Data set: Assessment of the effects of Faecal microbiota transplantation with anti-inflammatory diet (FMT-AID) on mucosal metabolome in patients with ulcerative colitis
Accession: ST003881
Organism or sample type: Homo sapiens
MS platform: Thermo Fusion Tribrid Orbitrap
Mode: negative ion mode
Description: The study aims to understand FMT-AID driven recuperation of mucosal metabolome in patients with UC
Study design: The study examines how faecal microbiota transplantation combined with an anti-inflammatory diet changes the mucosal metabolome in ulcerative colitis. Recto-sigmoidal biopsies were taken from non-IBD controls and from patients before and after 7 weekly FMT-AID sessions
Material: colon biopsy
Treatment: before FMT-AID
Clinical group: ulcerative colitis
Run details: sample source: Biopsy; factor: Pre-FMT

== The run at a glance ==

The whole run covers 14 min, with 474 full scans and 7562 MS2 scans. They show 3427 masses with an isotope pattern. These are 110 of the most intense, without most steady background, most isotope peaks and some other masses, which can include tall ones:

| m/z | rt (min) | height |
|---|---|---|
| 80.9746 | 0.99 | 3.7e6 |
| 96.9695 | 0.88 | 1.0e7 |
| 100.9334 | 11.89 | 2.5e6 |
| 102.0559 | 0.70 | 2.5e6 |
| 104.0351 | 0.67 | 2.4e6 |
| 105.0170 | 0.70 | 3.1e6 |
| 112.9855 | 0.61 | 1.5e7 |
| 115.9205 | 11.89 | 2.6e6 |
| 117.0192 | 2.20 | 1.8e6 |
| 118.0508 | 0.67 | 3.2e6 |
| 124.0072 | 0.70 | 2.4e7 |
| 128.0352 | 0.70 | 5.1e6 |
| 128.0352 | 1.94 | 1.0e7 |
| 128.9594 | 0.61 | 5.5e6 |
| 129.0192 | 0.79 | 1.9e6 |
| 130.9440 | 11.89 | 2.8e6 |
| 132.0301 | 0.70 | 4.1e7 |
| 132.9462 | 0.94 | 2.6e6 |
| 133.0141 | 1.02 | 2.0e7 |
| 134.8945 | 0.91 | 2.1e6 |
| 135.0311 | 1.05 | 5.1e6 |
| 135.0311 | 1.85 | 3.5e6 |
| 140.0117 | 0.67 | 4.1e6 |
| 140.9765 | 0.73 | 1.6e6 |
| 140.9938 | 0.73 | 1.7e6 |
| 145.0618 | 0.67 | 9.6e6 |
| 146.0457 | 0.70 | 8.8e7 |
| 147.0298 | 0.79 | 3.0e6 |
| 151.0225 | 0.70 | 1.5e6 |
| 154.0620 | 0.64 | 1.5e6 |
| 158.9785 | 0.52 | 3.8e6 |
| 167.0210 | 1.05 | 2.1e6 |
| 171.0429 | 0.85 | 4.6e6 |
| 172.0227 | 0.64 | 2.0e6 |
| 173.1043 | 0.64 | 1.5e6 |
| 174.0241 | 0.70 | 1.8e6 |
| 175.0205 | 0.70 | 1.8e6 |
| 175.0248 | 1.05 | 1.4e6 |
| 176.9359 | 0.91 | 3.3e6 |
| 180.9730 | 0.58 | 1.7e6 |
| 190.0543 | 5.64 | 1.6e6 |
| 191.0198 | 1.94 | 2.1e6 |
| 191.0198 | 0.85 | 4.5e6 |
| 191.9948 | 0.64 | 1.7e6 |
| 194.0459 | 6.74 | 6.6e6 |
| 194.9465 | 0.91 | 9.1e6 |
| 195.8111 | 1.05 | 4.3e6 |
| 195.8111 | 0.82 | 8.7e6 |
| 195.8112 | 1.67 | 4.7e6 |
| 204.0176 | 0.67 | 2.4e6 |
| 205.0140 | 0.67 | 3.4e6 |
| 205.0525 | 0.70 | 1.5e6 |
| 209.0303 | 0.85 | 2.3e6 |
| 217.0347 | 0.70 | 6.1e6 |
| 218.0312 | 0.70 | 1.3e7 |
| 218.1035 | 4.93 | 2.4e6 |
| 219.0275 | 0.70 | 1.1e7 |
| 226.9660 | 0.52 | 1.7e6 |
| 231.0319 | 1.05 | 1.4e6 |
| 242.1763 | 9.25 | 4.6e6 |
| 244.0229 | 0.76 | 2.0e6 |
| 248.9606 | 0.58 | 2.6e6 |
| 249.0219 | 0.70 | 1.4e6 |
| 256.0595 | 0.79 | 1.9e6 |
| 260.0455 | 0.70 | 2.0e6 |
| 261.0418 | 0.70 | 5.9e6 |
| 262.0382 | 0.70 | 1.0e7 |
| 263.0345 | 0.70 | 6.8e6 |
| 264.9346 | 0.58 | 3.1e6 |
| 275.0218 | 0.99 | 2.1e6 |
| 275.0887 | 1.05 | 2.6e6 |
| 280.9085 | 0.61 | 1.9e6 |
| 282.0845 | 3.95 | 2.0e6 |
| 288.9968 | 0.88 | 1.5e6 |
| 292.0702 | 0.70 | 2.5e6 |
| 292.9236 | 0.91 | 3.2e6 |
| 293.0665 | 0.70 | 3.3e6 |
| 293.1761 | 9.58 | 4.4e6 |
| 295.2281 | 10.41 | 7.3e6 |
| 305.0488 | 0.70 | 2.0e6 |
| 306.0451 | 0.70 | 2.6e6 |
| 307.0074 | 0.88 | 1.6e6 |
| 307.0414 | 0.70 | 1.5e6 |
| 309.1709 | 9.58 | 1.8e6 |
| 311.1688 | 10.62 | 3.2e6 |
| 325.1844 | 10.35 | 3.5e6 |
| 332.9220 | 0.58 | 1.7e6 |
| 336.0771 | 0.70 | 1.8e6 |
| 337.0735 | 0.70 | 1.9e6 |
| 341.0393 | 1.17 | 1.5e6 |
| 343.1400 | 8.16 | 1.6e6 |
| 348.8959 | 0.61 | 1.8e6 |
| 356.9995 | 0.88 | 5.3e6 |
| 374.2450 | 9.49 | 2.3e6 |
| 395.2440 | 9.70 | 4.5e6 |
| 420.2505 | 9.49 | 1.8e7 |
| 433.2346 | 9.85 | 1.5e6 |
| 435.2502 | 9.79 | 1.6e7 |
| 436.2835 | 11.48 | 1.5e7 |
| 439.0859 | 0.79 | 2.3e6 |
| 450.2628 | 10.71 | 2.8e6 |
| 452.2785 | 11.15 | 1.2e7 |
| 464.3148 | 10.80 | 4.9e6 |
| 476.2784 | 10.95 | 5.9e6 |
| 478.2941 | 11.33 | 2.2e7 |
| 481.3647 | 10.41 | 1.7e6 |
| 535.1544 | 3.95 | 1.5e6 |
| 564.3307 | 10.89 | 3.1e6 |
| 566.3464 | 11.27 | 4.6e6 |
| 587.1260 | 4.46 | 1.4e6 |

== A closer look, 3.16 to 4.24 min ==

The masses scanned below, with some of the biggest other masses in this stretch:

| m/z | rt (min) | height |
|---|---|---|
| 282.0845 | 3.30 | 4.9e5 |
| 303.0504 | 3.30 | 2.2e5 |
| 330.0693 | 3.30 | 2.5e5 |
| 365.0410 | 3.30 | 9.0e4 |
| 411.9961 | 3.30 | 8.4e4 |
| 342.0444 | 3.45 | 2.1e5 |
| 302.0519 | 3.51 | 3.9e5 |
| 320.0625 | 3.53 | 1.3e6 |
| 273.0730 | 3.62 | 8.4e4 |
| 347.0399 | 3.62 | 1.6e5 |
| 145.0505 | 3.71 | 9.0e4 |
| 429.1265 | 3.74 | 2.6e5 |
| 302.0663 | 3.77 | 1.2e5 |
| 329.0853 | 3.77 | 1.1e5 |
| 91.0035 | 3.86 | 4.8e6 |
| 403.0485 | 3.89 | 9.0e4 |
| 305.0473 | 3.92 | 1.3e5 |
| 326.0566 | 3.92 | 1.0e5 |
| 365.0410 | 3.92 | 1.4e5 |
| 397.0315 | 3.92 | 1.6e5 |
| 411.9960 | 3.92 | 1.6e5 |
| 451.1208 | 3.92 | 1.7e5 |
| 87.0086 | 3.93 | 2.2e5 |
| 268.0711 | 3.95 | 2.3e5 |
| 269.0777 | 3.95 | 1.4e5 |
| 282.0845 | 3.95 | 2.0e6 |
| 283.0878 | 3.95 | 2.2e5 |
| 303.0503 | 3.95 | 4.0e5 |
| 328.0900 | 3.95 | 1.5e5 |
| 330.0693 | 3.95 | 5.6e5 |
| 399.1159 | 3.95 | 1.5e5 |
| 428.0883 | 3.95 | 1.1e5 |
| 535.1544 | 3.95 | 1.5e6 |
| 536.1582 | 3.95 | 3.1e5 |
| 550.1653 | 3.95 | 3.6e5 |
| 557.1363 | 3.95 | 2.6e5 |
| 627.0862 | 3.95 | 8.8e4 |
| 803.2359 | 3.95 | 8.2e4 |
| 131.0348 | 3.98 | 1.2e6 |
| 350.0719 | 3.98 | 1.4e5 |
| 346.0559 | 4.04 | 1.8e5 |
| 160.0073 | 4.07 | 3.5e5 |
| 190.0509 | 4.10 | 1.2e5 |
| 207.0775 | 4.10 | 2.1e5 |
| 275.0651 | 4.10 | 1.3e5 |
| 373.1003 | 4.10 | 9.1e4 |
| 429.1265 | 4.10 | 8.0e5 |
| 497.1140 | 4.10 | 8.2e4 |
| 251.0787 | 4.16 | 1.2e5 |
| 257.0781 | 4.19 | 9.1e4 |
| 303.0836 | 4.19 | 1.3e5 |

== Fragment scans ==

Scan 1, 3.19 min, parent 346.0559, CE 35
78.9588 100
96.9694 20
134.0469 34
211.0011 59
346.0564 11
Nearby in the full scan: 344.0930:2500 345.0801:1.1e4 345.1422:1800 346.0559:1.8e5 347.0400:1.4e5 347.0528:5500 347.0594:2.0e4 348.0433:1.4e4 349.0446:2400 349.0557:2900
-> Composition C10H13N5O7P-; not identified further. Likely class: Purine nucleotides.
Peak formulas, by exact mass:
m/z 346.0564 precursor
m/z 211.0011 C5H8O7P-
m/z 134.0469 C5H4N5-
m/z 96.9694 H2O4P-
m/z 78.9588 O3P-

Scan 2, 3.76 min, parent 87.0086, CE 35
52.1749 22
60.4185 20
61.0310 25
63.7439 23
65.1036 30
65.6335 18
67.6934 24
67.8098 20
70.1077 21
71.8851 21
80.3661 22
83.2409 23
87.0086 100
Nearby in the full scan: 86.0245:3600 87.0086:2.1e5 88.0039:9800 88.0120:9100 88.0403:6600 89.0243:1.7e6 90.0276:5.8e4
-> Composition C3H3O3-; not identified further. May be an in-source fragment. Some main peaks are unassigned, so the spectrum may be mixed.

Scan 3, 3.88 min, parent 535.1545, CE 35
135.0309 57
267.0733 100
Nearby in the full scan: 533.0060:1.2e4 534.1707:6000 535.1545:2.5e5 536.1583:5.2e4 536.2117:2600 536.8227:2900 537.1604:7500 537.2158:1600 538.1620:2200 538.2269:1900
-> Composition C20H23N8O10-; not identified further.
Peak formulas, by exact mass:
m/z 135.0309 C5H3N4O-

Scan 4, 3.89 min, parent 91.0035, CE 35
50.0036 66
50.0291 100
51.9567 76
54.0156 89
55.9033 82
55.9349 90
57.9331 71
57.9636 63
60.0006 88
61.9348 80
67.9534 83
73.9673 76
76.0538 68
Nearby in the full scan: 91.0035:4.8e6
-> Likely inorganic or metal-containing ion.

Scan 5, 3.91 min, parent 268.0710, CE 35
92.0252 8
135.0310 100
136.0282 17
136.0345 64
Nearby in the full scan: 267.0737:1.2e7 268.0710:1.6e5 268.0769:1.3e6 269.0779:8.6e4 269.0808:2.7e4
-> Unassigned. The spectrum may be mixed.

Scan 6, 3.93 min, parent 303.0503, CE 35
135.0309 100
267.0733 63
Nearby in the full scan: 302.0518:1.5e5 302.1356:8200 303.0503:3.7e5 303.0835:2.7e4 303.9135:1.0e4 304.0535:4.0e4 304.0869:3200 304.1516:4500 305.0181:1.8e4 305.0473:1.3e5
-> Likely Inosine, O=c1nc[nH]c2c1ncn2C1OC(CO)C(O)C1O (C10H12N4O5, [M+Cl]-).
Possible structures for C10H12N4O5 [M+Cl]- (probability):
Inosine, O=c1nc[nH]c2c1ncn2C1OC(CO)C(O)C1O (0.78)
none of these (0.22)
Peak formulas, by exact mass:
m/z 267.0733 C10H11N4O5-
m/z 135.0309 C5H3N4O- (*n1cnc2c(=O)nc[nH]c21)

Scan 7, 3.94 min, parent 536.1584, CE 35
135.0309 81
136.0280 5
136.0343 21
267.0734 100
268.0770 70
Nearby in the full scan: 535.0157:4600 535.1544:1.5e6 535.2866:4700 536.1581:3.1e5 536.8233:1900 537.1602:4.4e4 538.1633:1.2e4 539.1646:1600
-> Composition C20H23N8O10-; not identified further. What was isolated is the M+1 isotope of that ion.

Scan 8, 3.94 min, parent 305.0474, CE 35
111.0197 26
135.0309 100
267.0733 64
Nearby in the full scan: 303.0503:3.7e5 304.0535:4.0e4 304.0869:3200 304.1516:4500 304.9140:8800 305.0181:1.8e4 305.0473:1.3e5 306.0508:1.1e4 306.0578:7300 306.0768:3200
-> Composition C10H12ClN4O5-; not identified further. What was isolated is the M+2 isotope of that ion.

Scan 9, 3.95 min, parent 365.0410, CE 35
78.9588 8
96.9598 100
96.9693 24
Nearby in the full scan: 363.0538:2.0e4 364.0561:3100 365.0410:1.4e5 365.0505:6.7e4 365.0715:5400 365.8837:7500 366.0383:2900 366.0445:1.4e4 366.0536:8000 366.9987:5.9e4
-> Likely inorganic or metal-containing ion.

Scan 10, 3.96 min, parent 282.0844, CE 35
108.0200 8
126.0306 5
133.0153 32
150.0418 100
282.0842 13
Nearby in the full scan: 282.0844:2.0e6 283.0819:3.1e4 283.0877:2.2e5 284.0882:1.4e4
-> Putatively Guanosine (C10H13N5O5, [M-H]-): C(O)C1OC(n2cnc3c(O)nc(=N)[nH]c32)C(O)C1O Stereochemistry is not determined.
Peak formulas, by exact mass:
m/z 282.0842 precursor
m/z 150.0418 C5H4N5O- (*n1cnc2c(O)nc(=N)[nH]c21)
m/z 126.0306 C4H4N3O2-
m/z 108.0200 C4H2N3O-

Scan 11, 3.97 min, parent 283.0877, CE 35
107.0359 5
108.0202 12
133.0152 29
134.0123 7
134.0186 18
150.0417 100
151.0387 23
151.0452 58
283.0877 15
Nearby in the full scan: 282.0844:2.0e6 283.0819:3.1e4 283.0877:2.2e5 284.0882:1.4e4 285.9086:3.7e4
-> Tentatively Guanosine, Nc1nc2c(ncn2C2OC(CO)C(O)C2O)c(=O)[nH]1 (C10H13N5O5, [M-H]-). Likely class: Purine nucleosides. What was isolated is the M+1 isotope of that ion.

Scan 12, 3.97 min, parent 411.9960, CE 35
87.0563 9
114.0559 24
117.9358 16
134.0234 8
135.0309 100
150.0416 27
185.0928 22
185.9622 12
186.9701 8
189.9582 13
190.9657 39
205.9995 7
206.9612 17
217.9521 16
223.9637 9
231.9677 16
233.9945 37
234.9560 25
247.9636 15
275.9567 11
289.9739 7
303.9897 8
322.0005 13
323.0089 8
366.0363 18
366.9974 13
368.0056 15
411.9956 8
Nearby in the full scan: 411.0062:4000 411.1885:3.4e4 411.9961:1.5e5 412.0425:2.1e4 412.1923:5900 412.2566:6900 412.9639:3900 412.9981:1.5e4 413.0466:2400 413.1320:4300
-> Precursor loses CO2 to 368.0056.

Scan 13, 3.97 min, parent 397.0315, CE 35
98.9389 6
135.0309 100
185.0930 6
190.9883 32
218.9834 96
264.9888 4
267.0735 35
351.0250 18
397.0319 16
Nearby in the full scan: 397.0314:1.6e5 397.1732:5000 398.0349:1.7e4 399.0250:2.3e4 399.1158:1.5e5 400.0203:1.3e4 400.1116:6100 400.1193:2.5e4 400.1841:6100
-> Candidate ion formulas, none certain: C10H15N4O9P2- 0.22. Precursor loses CH2O2 to 351.0250.

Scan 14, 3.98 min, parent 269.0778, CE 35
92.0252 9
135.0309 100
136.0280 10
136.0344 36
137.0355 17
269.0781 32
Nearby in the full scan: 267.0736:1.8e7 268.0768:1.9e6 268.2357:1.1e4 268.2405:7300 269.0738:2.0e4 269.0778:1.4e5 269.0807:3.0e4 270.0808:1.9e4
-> No annotation.

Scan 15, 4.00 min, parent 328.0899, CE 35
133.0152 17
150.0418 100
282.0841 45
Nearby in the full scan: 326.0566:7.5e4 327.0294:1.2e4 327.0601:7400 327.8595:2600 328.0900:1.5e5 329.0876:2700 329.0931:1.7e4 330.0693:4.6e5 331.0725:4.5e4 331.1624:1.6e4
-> Appears at about the same time as scan 10, and the two masses fit one molecule, C10H13N5O5, as [M-H]- there and [M+HCOO]- here. The ion is then C11H14N5O7-.
Peak formulas, by exact mass:
m/z 282.0841 C10H12N5O5-
m/z 150.0418 C5H4N5O-

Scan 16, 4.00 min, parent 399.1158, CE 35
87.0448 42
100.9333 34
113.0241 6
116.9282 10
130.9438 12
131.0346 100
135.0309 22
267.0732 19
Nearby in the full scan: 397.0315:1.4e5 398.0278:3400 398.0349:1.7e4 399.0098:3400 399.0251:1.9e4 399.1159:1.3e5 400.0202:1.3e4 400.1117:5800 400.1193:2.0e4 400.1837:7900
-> Precursor loses C5H8O4 to 267.0732.

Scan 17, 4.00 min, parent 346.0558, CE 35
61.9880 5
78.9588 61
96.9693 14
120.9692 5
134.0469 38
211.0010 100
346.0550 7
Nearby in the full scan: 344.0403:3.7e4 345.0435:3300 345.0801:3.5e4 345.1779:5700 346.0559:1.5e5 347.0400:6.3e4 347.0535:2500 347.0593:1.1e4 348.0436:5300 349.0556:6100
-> 3'-AMP, C10H14N5O7P, [M-H]-, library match (level 2). SMILES C1(CO)OC(n2cnc3c(N)ncnc32)C(O)C1OP(=O)(O)O.
Peak formulas, by exact mass:
m/z 346.0550 precursor
m/z 211.0010 C5H8O7P- (*C1OC(CO)C(OP(=O)(O)O)C1O)
m/z 134.0469 C5H4N5- deprotonated adenine
m/z 120.9692 C2H2O4P-
m/z 96.9693 H2O4P- dihydrogen phosphate
m/z 78.9588 O3P- metaphosphate

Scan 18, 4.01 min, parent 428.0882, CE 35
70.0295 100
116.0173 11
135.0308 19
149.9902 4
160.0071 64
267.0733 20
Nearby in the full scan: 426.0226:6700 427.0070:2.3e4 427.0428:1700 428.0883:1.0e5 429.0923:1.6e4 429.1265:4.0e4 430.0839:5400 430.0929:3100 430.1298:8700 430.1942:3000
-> Not annotated.

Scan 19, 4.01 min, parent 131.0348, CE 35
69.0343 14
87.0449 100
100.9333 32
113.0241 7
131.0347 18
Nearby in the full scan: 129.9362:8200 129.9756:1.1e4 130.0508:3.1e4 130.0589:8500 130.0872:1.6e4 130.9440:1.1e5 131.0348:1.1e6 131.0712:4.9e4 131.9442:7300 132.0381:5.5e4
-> Tentatively Glutaric acid, O=C(O)CCCC(=O)O (C5H8O4, [M-H]-).
Possible structures for C5H8O4 [M-H]- (probability):
Glutaric acid, O=C(O)CCCC(=O)O (0.58)
none of these (0.42)
Peak formulas, by exact mass:
m/z 131.0347 precursor
m/z 113.0241 C5H5O3-
m/z 87.0449 C4H7O2-
m/z 69.0343 C4H5O-

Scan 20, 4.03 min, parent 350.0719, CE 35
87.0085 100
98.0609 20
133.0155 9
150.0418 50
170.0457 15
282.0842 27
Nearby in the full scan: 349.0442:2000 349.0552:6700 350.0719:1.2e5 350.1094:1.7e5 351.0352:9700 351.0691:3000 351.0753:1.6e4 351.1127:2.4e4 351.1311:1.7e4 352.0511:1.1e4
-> Comes out with scan 10, and the two masses fit one molecule, C10H13N5O5, as [M-H]- there and [M-H+HCOONa]- here. [M-H+HCOONa]- of C10H13N5O5; a weak lead is Guanosine, Nc1nc2c(ncn2C2OC(CO)C(O)C2O)c(=O)[nH]1 or something close to it. This ion alone may not settle the call. The spectrum may be mixed.
Peak formulas, by exact mass:
m/z 282.0842 C10H12N5O5-
m/z 170.0457 C7H8NO4-
m/z 150.0418 C5H4N5O-
m/z 98.0609 C5H8NO-
m/z 87.0085 C3H3O3-

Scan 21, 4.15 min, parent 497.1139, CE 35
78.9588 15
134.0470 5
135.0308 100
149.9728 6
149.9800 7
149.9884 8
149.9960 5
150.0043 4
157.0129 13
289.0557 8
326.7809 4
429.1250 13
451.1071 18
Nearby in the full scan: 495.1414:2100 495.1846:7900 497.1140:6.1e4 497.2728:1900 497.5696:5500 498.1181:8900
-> Composition C17H22N4NaO12-; not identified further. This ion alone may not settle the call.
Peak formulas, by exact mass:
m/z 451.1071 C16H20N4NaO10-
m/z 429.1250 C16H21N4O10-
m/z 150.0043 C3H4NO6-
m/z 149.9800 C4HNNaO4-
m/z 135.0308 C5H3N4O-

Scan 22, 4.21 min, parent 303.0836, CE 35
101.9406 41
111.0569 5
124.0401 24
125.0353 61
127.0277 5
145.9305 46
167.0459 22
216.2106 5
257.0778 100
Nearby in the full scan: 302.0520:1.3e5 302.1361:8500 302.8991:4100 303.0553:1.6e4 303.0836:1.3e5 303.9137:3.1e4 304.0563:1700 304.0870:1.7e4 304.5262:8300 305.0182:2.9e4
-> Composition C11H15N2O8-; not identified further.
Peak formulas, by exact mass:
m/z 257.0778 C10H13N2O6-
m/z 167.0459 C7H7N2O3-
m/z 125.0353 C5H5N2O2-
m/z 124.0401 C6H6NO2-
m/z 111.0569 C5H7N2O-

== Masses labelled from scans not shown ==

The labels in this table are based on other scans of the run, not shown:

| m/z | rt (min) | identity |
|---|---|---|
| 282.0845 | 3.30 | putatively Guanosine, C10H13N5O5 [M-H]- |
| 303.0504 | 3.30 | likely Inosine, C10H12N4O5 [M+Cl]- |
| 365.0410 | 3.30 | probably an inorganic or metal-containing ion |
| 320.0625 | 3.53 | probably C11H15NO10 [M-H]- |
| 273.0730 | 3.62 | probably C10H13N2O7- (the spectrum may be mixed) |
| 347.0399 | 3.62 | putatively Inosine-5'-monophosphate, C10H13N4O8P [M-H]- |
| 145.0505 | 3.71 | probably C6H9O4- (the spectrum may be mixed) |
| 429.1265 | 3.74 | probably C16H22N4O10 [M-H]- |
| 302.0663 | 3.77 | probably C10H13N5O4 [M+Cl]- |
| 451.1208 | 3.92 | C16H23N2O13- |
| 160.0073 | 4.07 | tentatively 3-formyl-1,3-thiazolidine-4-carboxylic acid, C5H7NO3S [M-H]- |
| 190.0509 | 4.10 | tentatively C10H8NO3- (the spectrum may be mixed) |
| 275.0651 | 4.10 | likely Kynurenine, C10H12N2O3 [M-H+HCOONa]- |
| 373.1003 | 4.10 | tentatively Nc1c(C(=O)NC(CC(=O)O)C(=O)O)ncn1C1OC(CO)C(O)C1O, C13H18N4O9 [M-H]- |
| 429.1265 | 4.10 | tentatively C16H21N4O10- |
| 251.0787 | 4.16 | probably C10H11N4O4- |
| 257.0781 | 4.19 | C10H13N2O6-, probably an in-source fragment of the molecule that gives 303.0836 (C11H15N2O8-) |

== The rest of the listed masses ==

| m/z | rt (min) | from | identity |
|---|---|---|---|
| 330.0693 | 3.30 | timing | probably [M+NO3]- of the molecule that gives 303.0504 (likely Inosine) |
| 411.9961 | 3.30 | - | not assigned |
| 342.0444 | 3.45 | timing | probably [M+Na-2H]- of the molecule that gives 320.0625 (C11H15NO10) |
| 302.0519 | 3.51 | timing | probably [M-H-H2O]- of the molecule that gives 320.0625 (C11H15NO10) |
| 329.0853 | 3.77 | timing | probably [M+NO3]- of the molecule that gives 302.0663 (C10H13N5O4) |
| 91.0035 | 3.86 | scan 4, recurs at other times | probably an inorganic or metal-containing ion (perhaps background, or a peak's tail) |
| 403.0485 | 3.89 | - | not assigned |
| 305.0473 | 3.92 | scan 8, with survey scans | probably an isotope peak of 303.0503 |
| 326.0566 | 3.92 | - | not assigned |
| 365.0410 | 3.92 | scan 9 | probably an inorganic or metal-containing ion |
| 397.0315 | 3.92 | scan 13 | not assigned |
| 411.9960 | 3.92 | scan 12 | not assigned |
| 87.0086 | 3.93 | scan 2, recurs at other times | probably C3H3O3- (the spectrum may be mixed) (perhaps background, or a peak's tail) |
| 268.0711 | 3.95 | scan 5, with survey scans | probably an isotope peak of 267.0737 |
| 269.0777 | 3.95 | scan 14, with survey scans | probably an isotope peak of 267.0737 |
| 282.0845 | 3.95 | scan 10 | putatively Guanosine, C10H13N5O5 [M-H]- |
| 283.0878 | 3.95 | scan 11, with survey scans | probably an isotope peak of 282.0845 |
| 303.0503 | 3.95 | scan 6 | likely Inosine, C10H12N4O5 [M+Cl]- |
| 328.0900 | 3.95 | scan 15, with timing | probably [M+HCOO]- of the molecule that gives 282.0845 (putatively Guanosine) |
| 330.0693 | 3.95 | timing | probably [M+NO3]- of the molecule that gives 303.0503 (likely Inosine) |
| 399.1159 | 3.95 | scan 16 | not assigned |
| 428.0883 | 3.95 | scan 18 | not assigned |
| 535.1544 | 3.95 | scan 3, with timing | probably [2M-H]- of the molecule that gives 303.0503 (likely Inosine) |
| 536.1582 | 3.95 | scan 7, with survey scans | probably an isotope peak of 535.1544 |
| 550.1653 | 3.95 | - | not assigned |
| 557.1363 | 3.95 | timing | probably [2M+Na-2H]- of the molecule that gives 303.0503 (likely Inosine) |
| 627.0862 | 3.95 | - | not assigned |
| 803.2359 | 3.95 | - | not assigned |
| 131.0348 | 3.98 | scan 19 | tentatively Glutaric acid, C5H8O4 [M-H]- |
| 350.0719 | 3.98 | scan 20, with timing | probably [M-H+HCOONa]- of the molecule that gives 282.0845 (putatively Guanosine) |
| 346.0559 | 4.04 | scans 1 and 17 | putatively 3'-AMP, C10H14N5O7P [M-H]- |
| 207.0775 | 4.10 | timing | probably [M-H]- of the molecule that gives 275.0651 (likely Kynurenine) |
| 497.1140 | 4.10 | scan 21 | probably C17H22N4NaO12- |
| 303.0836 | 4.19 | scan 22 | C11H15N2O8- |

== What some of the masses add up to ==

- At 3.30 min, 2 masses probably come from one molecule, likely Inosine (C10H12N4O5): 303.0504 [M+Cl]- and 330.0693 [M+NO3]-.
- At 3.53 min, 3 masses probably come from one molecule, C11H15NO10: 320.0625 [M-H]-, 342.0444 [M+Na-2H]- and 302.0519 [M-H-H2O]-.
- At 3.77 min, 2 masses probably come from one molecule, C10H13N5O4: 302.0663 [M+Cl]- and 329.0853 [M+NO3]-.
- At 3.95 min, 3 masses probably come from one molecule, putatively Guanosine (C10H13N5O5): 282.0845 [M-H]-, 328.0900 [M+HCOO]- and 350.0719 [M-H+HCOONa]-.
- At 3.95 min, 4 masses probably come from one molecule, likely Inosine (C10H12N4O5): 303.0503 [M+Cl]-, 330.0693 [M+NO3]-, 535.1544 [2M-H]- and 557.1363 [2M+Na-2H]-.
- At 4.10 min, 2 masses probably come from one molecule, likely Kynurenine (C10H12N2O3): 275.0651 [M-H+HCOONa]- and 207.0775 [M-H]-.